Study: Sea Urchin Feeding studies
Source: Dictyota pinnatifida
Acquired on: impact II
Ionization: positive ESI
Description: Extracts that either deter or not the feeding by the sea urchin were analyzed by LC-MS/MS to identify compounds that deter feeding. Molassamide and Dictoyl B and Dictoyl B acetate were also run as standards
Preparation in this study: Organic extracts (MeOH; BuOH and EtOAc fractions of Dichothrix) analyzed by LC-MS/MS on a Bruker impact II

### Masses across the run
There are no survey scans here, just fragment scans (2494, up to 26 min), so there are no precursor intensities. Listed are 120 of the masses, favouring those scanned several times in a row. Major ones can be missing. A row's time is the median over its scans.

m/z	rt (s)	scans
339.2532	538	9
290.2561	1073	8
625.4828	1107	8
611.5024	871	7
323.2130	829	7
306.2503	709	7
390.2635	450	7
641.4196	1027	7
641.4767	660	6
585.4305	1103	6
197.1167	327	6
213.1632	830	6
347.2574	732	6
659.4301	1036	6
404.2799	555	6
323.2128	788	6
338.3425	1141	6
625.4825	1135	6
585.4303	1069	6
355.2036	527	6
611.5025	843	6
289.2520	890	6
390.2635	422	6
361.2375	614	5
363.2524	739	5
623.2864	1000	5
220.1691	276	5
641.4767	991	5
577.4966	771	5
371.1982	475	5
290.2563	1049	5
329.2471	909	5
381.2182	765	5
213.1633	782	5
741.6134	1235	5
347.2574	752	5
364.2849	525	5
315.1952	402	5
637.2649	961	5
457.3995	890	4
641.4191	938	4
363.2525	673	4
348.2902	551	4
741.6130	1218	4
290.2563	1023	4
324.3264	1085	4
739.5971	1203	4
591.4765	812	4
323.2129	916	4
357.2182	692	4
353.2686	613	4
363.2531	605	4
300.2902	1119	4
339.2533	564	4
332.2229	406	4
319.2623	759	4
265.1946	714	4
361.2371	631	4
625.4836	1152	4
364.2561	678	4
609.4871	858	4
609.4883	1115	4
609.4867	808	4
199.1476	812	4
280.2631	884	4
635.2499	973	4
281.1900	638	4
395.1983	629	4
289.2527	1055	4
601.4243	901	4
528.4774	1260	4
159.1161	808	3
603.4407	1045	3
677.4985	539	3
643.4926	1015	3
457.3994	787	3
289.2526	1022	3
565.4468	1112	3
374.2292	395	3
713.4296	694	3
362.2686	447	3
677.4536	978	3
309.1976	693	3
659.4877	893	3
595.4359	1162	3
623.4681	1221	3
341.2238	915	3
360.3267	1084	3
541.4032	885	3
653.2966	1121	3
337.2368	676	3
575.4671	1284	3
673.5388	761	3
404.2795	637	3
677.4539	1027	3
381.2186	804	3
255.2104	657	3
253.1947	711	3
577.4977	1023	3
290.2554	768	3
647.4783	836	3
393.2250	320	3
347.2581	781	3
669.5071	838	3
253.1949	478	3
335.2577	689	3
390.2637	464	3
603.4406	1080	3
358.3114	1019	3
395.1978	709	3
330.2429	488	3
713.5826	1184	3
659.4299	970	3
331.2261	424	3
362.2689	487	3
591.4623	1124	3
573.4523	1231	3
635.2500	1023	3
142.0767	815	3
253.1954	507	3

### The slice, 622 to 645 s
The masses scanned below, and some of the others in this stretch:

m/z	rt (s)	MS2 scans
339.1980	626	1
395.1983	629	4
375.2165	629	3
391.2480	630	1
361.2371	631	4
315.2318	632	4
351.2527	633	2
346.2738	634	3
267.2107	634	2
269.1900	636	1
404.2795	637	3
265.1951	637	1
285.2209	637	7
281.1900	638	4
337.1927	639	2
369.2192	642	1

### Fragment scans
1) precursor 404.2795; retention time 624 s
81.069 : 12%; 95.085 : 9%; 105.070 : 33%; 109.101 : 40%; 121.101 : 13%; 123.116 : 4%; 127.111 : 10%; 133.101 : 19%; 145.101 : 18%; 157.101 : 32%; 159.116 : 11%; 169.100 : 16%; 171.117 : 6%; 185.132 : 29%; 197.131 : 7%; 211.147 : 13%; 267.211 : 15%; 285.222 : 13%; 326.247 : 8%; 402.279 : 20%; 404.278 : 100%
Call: Likely formula C24H37NO4 ([M+H]+, ion C24H38NO4+).
Assigned peaks: m/z 81.069 C6H9+; m/z 95.085 C7H11+; m/z 105.070 C8H9+; m/z 109.101 C8H13+; m/z 123.116 C9H15+; m/z 267.211 C20H27+; m/z 285.222 C20H29O+; m/z 326.247 C22H32NO+; m/z 404.278 precursor

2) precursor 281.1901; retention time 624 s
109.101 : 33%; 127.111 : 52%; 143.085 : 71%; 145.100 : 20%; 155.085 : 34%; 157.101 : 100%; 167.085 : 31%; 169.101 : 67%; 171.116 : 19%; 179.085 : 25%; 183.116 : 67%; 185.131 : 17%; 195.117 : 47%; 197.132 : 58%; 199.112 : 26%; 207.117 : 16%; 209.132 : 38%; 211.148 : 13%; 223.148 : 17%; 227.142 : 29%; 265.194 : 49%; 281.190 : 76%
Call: The ion is C20H25O+.
Assigned peaks: m/z 109.101 C8H13+; m/z 155.085 C12H11+; m/z 167.085 C13H11+; m/z 179.085 C14H11+; m/z 195.117 C15H15+; m/z 199.112 C14H15O+; m/z 207.117 C16H15+; m/z 209.132 C16H17+; m/z 223.148 C17H19+; m/z 227.142 C16H19O+; m/z 281.190 precursor

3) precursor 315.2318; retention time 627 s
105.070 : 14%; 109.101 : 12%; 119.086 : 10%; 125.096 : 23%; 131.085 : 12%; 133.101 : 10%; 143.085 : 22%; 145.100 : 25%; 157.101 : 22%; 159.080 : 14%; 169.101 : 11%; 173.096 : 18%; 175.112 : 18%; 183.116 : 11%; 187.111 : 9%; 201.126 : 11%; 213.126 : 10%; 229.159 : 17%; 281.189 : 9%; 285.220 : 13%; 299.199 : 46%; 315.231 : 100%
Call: The ion is C21H31O2+.
Assigned peaks: m/z 105.070 C8H9+; m/z 109.101 C8H13+; m/z 119.086 C9H11+; m/z 125.096 C8H13O+; m/z 159.080 C11H11O+; m/z 173.096 C12H13O+; m/z 175.112 C12H15O+; m/z 187.111 C13H15O+; m/z 201.126 C14H17O+; m/z 213.126 C15H17O+; m/z 229.159 C16H21O+; m/z 281.189 C20H25O+; m/z 285.220 C20H29O+; m/z 299.199 C20H27O2+; m/z 315.231 precursor

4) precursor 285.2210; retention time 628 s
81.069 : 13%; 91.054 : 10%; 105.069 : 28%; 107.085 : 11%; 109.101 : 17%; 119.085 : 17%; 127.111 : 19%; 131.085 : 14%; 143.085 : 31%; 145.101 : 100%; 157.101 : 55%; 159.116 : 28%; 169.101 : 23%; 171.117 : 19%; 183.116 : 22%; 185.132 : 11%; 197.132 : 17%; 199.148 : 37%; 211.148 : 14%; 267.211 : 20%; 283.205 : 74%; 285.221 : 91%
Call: The ion is C20H29O+.
Assigned peaks: m/z 81.069 C6H9+; m/z 91.054 C7H7+; m/z 105.069 C8H9+; m/z 107.085 C8H11+; m/z 109.101 C8H13+; m/z 119.085 C9H11+; m/z 267.211 C20H27+; m/z 285.221 precursor

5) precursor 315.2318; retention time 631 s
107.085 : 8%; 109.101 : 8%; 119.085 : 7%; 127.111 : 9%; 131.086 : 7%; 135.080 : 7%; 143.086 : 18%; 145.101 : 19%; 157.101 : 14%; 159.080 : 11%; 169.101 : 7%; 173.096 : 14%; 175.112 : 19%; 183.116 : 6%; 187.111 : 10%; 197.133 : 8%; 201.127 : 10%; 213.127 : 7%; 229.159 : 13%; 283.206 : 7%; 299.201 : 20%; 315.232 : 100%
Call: The ion is C21H31O2+.
Assigned peaks: m/z 107.085 C8H11+; m/z 109.101 C8H13+; m/z 119.085 C9H11+; m/z 135.080 C9H11O+; m/z 159.080 C11H11O+; m/z 173.096 C12H13O+; m/z 175.112 C12H15O+; m/z 187.111 C13H15O+; m/z 201.127 C14H17O+; m/z 213.127 C15H17O+; m/z 229.159 C16H21O+; m/z 283.206 C20H27O+; m/z 299.201 C20H27O2+; m/z 315.232 precursor

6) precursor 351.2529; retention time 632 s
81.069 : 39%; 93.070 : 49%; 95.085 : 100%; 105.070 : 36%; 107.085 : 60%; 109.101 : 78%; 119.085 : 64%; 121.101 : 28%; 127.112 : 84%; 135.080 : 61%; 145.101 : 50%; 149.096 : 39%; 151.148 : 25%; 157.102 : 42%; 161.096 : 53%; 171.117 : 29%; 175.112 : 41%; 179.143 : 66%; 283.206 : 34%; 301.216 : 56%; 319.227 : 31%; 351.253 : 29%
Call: The ion is C21H35O4+.
Assigned peaks: m/z 81.069 C6H9+; m/z 93.070 C7H9+; m/z 95.085 C7H11+; m/z 105.070 C8H9+; m/z 107.085 C8H11+; m/z 109.101 C8H13+; m/z 119.085 C9H11+; m/z 135.080 C9H11O+; m/z 149.096 C10H13O+; m/z 151.148 C11H19+; m/z 161.096 C11H13O+; m/z 175.112 C12H15O+; m/z 179.143 C12H19O+; m/z 283.206 C20H27O+; m/z 301.216 C20H29O2+; m/z 319.227 C20H31O3+; m/z 351.253 precursor

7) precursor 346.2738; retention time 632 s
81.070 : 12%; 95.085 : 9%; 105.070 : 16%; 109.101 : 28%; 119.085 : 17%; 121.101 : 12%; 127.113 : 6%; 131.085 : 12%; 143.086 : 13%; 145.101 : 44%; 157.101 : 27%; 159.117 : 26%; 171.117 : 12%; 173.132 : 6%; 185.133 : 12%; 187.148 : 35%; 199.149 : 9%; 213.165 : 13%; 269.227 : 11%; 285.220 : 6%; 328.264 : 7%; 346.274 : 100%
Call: Likely formula C22H35NO2 ([M+H]+, ion C22H36NO2+).
Structure candidates for C22H35NO2 [M+H]+, most likely first: Himbacine, CC1OC(=O)C2CC3CCCCC3C(C=CC3CCCC(C)N3C)C12, p=13%; C=C(C1C2CCCCC2CC2C(=O)OC(C)C21)C1CCCC(C)N1C, p=6%; not listed, p=81%
Assigned peaks: m/z 81.070 C6H9+; m/z 95.085 C7H11+; m/z 105.070 C8H9+; m/z 109.101 C8H13+; m/z 119.085 C9H11+; m/z 269.227 C20H29+; m/z 285.220 C20H29O+; m/z 328.264 C22H34NO+; m/z 346.274 precursor

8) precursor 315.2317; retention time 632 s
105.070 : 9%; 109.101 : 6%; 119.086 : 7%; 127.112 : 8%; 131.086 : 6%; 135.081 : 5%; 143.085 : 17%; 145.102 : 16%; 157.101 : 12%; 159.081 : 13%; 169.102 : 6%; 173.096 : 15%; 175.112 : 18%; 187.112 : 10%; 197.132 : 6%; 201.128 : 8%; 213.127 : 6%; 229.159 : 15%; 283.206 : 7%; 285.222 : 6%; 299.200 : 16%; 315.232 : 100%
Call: The ion is C21H31O2+.
Assigned peaks: m/z 105.070 C8H9+; m/z 109.101 C8H13+; m/z 119.086 C9H11+; m/z 135.081 C9H11O+; m/z 159.081 C11H11O+; m/z 173.096 C12H13O+; m/z 187.112 C13H15O+; m/z 213.127 C15H17O+; m/z 229.159 C16H21O+; m/z 283.206 C20H27O+; m/z 299.200 C20H27O2+; m/z 315.232 precursor

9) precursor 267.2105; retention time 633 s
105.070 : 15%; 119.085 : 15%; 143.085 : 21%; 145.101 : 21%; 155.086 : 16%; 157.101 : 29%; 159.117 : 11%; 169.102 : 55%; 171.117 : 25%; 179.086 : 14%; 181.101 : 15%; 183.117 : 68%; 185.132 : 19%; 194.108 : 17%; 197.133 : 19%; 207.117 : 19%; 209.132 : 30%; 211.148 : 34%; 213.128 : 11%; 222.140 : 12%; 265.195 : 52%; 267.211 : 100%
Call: The ion is C20H27+.
Assigned peaks: m/z 105.070 C8H9+; m/z 119.085 C9H11+; m/z 155.086 C12H11+; m/z 181.101 C14H13+; m/z 209.132 C16H17+; m/z 267.211 precursor

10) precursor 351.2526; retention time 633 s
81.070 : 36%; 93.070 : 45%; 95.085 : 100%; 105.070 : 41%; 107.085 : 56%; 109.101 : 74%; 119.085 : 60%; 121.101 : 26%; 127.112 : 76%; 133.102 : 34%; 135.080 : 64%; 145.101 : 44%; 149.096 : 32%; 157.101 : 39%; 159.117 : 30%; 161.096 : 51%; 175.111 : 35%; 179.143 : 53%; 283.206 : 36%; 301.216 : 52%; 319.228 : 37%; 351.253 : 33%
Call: The ion is C21H35O4+.
Assigned peaks: m/z 81.070 C6H9+; m/z 93.070 C7H9+; m/z 95.085 C7H11+; m/z 105.070 C8H9+; m/z 107.085 C8H11+; m/z 109.101 C8H13+; m/z 119.085 C9H11+; m/z 135.080 C9H11O+; m/z 149.096 C10H13O+; m/z 161.096 C11H13O+; m/z 175.111 C12H15O+; m/z 179.143 C12H19O+; m/z 283.206 C20H27O+; m/z 301.216 C20H29O2+; m/z 351.253 precursor

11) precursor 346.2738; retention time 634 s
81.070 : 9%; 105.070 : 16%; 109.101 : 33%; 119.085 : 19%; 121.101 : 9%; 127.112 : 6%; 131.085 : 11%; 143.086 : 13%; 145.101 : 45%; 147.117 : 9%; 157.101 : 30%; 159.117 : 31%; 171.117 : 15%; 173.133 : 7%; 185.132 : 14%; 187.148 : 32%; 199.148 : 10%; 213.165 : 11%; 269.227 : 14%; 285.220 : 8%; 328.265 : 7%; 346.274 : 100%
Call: The ion is C22H36NO2+.
Assigned peaks: m/z 81.070 C6H9+; m/z 105.070 C8H9+; m/z 109.101 C8H13+; m/z 119.085 C9H11+; m/z 285.220 C20H29O+; m/z 346.274 precursor

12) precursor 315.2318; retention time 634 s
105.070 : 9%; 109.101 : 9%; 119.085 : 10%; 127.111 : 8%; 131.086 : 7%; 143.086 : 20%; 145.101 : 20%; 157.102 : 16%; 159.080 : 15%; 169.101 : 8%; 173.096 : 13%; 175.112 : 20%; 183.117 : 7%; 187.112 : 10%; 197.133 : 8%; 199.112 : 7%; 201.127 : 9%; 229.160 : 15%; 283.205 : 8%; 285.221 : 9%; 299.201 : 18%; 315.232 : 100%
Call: The ion is C21H31O2+.
Assigned peaks: m/z 105.070 C8H9+; m/z 109.101 C8H13+; m/z 119.085 C9H11+; m/z 159.080 C11H11O+; m/z 173.096 C12H13O+; m/z 175.112 C12H15O+; m/z 187.112 C13H15O+; m/z 199.112 C14H15O+; m/z 201.127 C14H17O+; m/z 283.205 C20H27O+; m/z 285.221 C20H29O+; m/z 299.201 C20H27O2+; m/z 315.232 precursor

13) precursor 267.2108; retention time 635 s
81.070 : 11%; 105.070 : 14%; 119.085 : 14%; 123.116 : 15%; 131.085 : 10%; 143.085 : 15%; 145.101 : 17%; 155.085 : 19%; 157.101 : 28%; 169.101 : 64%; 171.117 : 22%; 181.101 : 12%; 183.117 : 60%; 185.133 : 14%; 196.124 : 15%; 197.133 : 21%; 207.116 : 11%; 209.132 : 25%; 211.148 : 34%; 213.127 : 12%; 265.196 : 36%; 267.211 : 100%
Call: The ion is C20H27+.
Assigned peaks: m/z 81.070 C6H9+; m/z 105.070 C8H9+; m/z 119.085 C9H11+; m/z 123.116 C9H15+; m/z 155.085 C12H11+; m/z 181.101 C14H13+; m/z 196.124 C15H16+•; m/z 209.132 C16H17+; m/z 267.211 precursor

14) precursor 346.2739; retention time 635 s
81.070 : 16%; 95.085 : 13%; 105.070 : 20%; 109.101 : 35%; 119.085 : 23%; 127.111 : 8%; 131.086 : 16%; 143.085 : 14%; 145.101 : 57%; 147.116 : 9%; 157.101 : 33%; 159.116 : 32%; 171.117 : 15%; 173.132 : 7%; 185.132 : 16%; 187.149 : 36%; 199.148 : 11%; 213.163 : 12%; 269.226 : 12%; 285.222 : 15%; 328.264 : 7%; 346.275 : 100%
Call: Likely formula C22H35NO2 ([M+H]+, ion C22H36NO2+).
Structure candidates for C22H35NO2 [M+H]+, most likely first: Himbacine, CC1OC(=O)C2CC3CCCCC3C(C=CC3CCCC(C)N3C)C12, p=13%; C=C(C1C2CCCCC2CC2C(=O)OC(C)C21)C1CCCC(C)N1C, p=6%; not listed, p=81%
Assigned peaks: m/z 81.070 C6H9+; m/z 95.085 C7H11+; m/z 105.070 C8H9+; m/z 109.101 C8H13+; m/z 119.085 C9H11+; m/z 213.163 C16H21+; m/z 269.226 C20H29+; m/z 285.222 C20H29O+; m/z 328.264 C22H34NO+; m/z 346.275 precursor

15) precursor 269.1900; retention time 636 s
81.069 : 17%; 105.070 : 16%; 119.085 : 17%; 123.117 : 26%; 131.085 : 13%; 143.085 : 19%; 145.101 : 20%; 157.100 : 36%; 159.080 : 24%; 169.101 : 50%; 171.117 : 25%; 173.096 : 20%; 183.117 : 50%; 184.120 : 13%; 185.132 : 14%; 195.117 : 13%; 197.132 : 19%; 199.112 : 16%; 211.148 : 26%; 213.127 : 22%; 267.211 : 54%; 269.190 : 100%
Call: Ion formula probably C19H25O+.
Assigned peaks: m/z 81.069 C6H9+; m/z 105.070 C8H9+; m/z 119.085 C9H11+; m/z 123.117 C9H15+; m/z 159.080 C11H11O+; m/z 173.096 C12H13O+; m/z 195.117 C15H15+; m/z 199.112 C14H15O+; m/z 213.127 C15H17O+; m/z 269.190 precursor

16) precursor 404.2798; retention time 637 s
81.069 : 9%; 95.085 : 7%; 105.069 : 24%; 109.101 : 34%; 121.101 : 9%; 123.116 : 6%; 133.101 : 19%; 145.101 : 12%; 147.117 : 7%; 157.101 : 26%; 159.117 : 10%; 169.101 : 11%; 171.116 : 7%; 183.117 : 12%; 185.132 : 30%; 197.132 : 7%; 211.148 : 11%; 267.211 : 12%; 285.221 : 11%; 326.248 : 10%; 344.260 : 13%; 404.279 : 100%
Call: Likely formula C24H37NO4 ([M+H]+, ion C24H38NO4+).
Assigned peaks: m/z 81.069 C6H9+; m/z 95.085 C7H11+; m/z 105.069 C8H9+; m/z 109.101 C8H13+; m/z 123.116 C9H15+; m/z 267.211 C20H27+; m/z 285.221 C20H29O+; m/z 326.248 C22H32NO+; m/z 404.279 precursor

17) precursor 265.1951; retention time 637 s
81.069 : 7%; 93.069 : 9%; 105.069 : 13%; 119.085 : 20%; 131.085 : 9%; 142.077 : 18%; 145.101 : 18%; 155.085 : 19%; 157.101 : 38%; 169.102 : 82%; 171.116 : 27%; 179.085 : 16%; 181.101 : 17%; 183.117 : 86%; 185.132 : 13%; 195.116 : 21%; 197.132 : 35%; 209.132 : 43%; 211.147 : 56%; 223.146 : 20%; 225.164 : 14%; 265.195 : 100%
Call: The ion is C20H25+.
Assigned peaks: m/z 81.069 C6H9+; m/z 93.069 C7H9+; m/z 105.069 C8H9+; m/z 119.085 C9H11+; m/z 142.077 C11H10+•; m/z 155.085 C12H11+; m/z 179.085 C14H11+; m/z 181.101 C14H13+; m/z 195.116 C15H15+; m/z 209.132 C16H17+; m/z 225.164 C17H21+; m/z 265.195 precursor

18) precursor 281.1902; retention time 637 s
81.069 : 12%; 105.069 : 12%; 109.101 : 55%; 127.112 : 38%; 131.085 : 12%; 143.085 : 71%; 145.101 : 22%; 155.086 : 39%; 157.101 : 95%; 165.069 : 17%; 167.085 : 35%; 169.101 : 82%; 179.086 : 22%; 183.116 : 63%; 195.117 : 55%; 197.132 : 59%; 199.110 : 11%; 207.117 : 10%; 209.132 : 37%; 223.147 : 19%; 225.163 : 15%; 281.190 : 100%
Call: The ion is C20H25O+.
Assigned peaks: m/z 81.069 C6H9+; m/z 105.069 C8H9+; m/z 109.101 C8H13+; m/z 155.086 C12H11+; m/z 165.069 C13H9+; m/z 167.085 C13H11+; m/z 179.086 C14H11+; m/z 195.117 C15H15+; m/z 199.110 C14H15O+; m/z 207.117 C16H15+; m/z 209.132 C16H17+; m/z 223.147 C17H19+; m/z 225.163 C17H21+; m/z 281.190 precursor

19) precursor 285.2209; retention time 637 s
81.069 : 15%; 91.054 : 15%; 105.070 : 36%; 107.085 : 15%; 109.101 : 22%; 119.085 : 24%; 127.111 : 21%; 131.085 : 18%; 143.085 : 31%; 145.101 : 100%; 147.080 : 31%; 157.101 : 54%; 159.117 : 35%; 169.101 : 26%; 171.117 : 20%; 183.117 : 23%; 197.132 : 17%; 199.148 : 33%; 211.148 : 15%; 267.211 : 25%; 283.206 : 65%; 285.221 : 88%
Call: The ion is C20H29O+.
Assigned peaks: m/z 81.069 C6H9+; m/z 91.054 C7H7+; m/z 105.070 C8H9+; m/z 107.085 C8H11+; m/z 109.101 C8H13+; m/z 119.085 C9H11+; m/z 147.080 C10H11O+; m/z 267.211 C20H27+; m/z 285.221 precursor

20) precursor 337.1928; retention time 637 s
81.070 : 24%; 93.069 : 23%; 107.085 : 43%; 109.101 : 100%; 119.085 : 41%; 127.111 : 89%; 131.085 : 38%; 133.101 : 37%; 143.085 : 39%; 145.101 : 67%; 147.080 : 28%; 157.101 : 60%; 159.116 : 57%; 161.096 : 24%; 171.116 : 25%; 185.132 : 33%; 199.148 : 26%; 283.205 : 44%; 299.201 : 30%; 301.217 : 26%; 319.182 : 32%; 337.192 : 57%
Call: Neutral losses: H2O to 319.182, HCl to 301.217. By mass alone: 119.085 C9H11+, 109.101 C8H13+, 107.085 C8H11+, 93.069 C7H9+, 81.070 C6H9+. Candidate ion formulas, none certain: C20H30ClO2+, score 0.17.

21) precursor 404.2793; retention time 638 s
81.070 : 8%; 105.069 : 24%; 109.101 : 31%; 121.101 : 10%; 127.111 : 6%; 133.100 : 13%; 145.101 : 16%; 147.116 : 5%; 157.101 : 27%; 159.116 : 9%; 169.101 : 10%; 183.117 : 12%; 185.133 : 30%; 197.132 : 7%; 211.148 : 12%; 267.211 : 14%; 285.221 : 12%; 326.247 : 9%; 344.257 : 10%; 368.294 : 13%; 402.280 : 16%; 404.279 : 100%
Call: Likely formula C24H37NO4 ([M+H]+, ion C24H38NO4+).
Assigned peaks: m/z 81.070 C6H9+; m/z 105.069 C8H9+; m/z 109.101 C8H13+; m/z 267.211 C20H27+; m/z 285.221 C20H29O+; m/z 326.247 C22H32NO+; m/z 344.257 C22H34NO2+; m/z 404.279 precursor

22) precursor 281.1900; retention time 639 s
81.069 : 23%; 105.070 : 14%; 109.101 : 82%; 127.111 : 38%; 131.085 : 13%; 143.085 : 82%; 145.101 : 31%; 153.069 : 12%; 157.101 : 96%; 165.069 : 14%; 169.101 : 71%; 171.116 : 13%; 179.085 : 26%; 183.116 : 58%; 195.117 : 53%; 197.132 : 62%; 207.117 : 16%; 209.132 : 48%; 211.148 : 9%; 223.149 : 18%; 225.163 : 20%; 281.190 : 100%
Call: The ion is C20H25O+.
Assigned peaks: m/z 81.069 C6H9+; m/z 105.070 C8H9+; m/z 109.101 C8H13+; m/z 153.069 C12H9+; m/z 165.069 C13H9+; m/z 179.085 C14H11+; m/z 195.117 C15H15+; m/z 207.117 C16H15+; m/z 209.132 C16H17+; m/z 225.163 C17H21+; m/z 281.190 precursor

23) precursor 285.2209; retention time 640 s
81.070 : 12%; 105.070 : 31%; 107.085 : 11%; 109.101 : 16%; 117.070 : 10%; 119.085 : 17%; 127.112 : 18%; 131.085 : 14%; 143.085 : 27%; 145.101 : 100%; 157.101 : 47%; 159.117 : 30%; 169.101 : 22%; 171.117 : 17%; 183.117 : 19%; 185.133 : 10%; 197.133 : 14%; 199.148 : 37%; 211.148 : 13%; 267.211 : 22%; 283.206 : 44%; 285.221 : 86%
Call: The ion is C20H29O+.
Assigned peaks: m/z 81.070 C6H9+; m/z 105.070 C8H9+; m/z 107.085 C8H11+; m/z 109.101 C8H13+; m/z 117.070 C9H9+; m/z 119.085 C9H11+; m/z 267.211 C20H27+; m/z 285.221 precursor

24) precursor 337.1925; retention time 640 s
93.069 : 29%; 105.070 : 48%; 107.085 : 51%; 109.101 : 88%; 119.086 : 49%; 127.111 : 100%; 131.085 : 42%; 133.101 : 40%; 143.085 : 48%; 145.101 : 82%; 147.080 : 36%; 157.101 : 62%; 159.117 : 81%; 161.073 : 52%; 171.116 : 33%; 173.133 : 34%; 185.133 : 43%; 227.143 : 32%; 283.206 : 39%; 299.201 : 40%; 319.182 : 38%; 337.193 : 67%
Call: Neutral losses: H2O to 319.182. By mass alone: 119.086 C9H11+, 109.101 C8H13+, 107.085 C8H11+, 105.070 C8H9+, 93.069 C7H9+. Candidate ion formulas, none certain: C19H30O3P+, score 0.49.

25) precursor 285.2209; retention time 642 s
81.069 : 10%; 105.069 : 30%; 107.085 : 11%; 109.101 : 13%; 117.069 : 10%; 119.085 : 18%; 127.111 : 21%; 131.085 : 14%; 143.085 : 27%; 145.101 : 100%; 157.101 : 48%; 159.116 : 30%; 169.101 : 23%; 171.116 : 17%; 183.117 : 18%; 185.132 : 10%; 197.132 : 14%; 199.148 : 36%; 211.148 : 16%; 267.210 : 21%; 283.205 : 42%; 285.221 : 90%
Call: The ion is C20H29O+.
Assigned peaks: m/z 81.069 C6H9+; m/z 105.069 C8H9+; m/z 107.085 C8H11+; m/z 109.101 C8H13+; m/z 117.069 C9H9+; m/z 119.085 C9H11+; m/z 267.210 C20H27+; m/z 285.221 precursor

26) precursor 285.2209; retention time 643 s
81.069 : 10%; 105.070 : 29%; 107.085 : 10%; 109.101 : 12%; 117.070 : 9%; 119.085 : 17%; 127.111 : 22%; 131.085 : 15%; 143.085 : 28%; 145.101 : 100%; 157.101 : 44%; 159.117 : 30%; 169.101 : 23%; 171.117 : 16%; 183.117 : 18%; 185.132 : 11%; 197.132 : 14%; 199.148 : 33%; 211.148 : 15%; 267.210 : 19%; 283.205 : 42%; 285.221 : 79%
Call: The ion is C20H29O+.
Assigned peaks: m/z 81.069 C6H9+; m/z 105.070 C8H9+; m/z 107.085 C8H11+; m/z 109.101 C8H13+; m/z 117.070 C9H9+; m/z 119.085 C9H11+; m/z 267.210 C20H27+; m/z 285.221 precursor

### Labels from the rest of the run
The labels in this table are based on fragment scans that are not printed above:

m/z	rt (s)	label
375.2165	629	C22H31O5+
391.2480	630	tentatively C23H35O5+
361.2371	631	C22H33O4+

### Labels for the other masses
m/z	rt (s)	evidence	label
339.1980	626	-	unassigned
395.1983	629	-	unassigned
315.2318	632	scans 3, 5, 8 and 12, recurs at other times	C21H31O2+ (perhaps background, or a peak's tail)
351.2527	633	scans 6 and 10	C21H35O4+
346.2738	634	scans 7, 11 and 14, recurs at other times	probably C22H35NO2 [M+H]+ (perhaps background, or a peak's tail)
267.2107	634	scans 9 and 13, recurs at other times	C20H27+ (perhaps background, or a peak's tail)
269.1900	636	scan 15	tentatively C19H25O+
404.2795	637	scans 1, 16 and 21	probably C24H37NO4 [M+H]+
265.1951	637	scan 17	C20H25+
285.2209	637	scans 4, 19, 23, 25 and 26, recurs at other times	C20H29O+ (perhaps background, or a peak's tail)
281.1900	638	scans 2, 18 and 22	C20H25O+
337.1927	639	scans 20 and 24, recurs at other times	unassigned (perhaps background, or a peak's tail)
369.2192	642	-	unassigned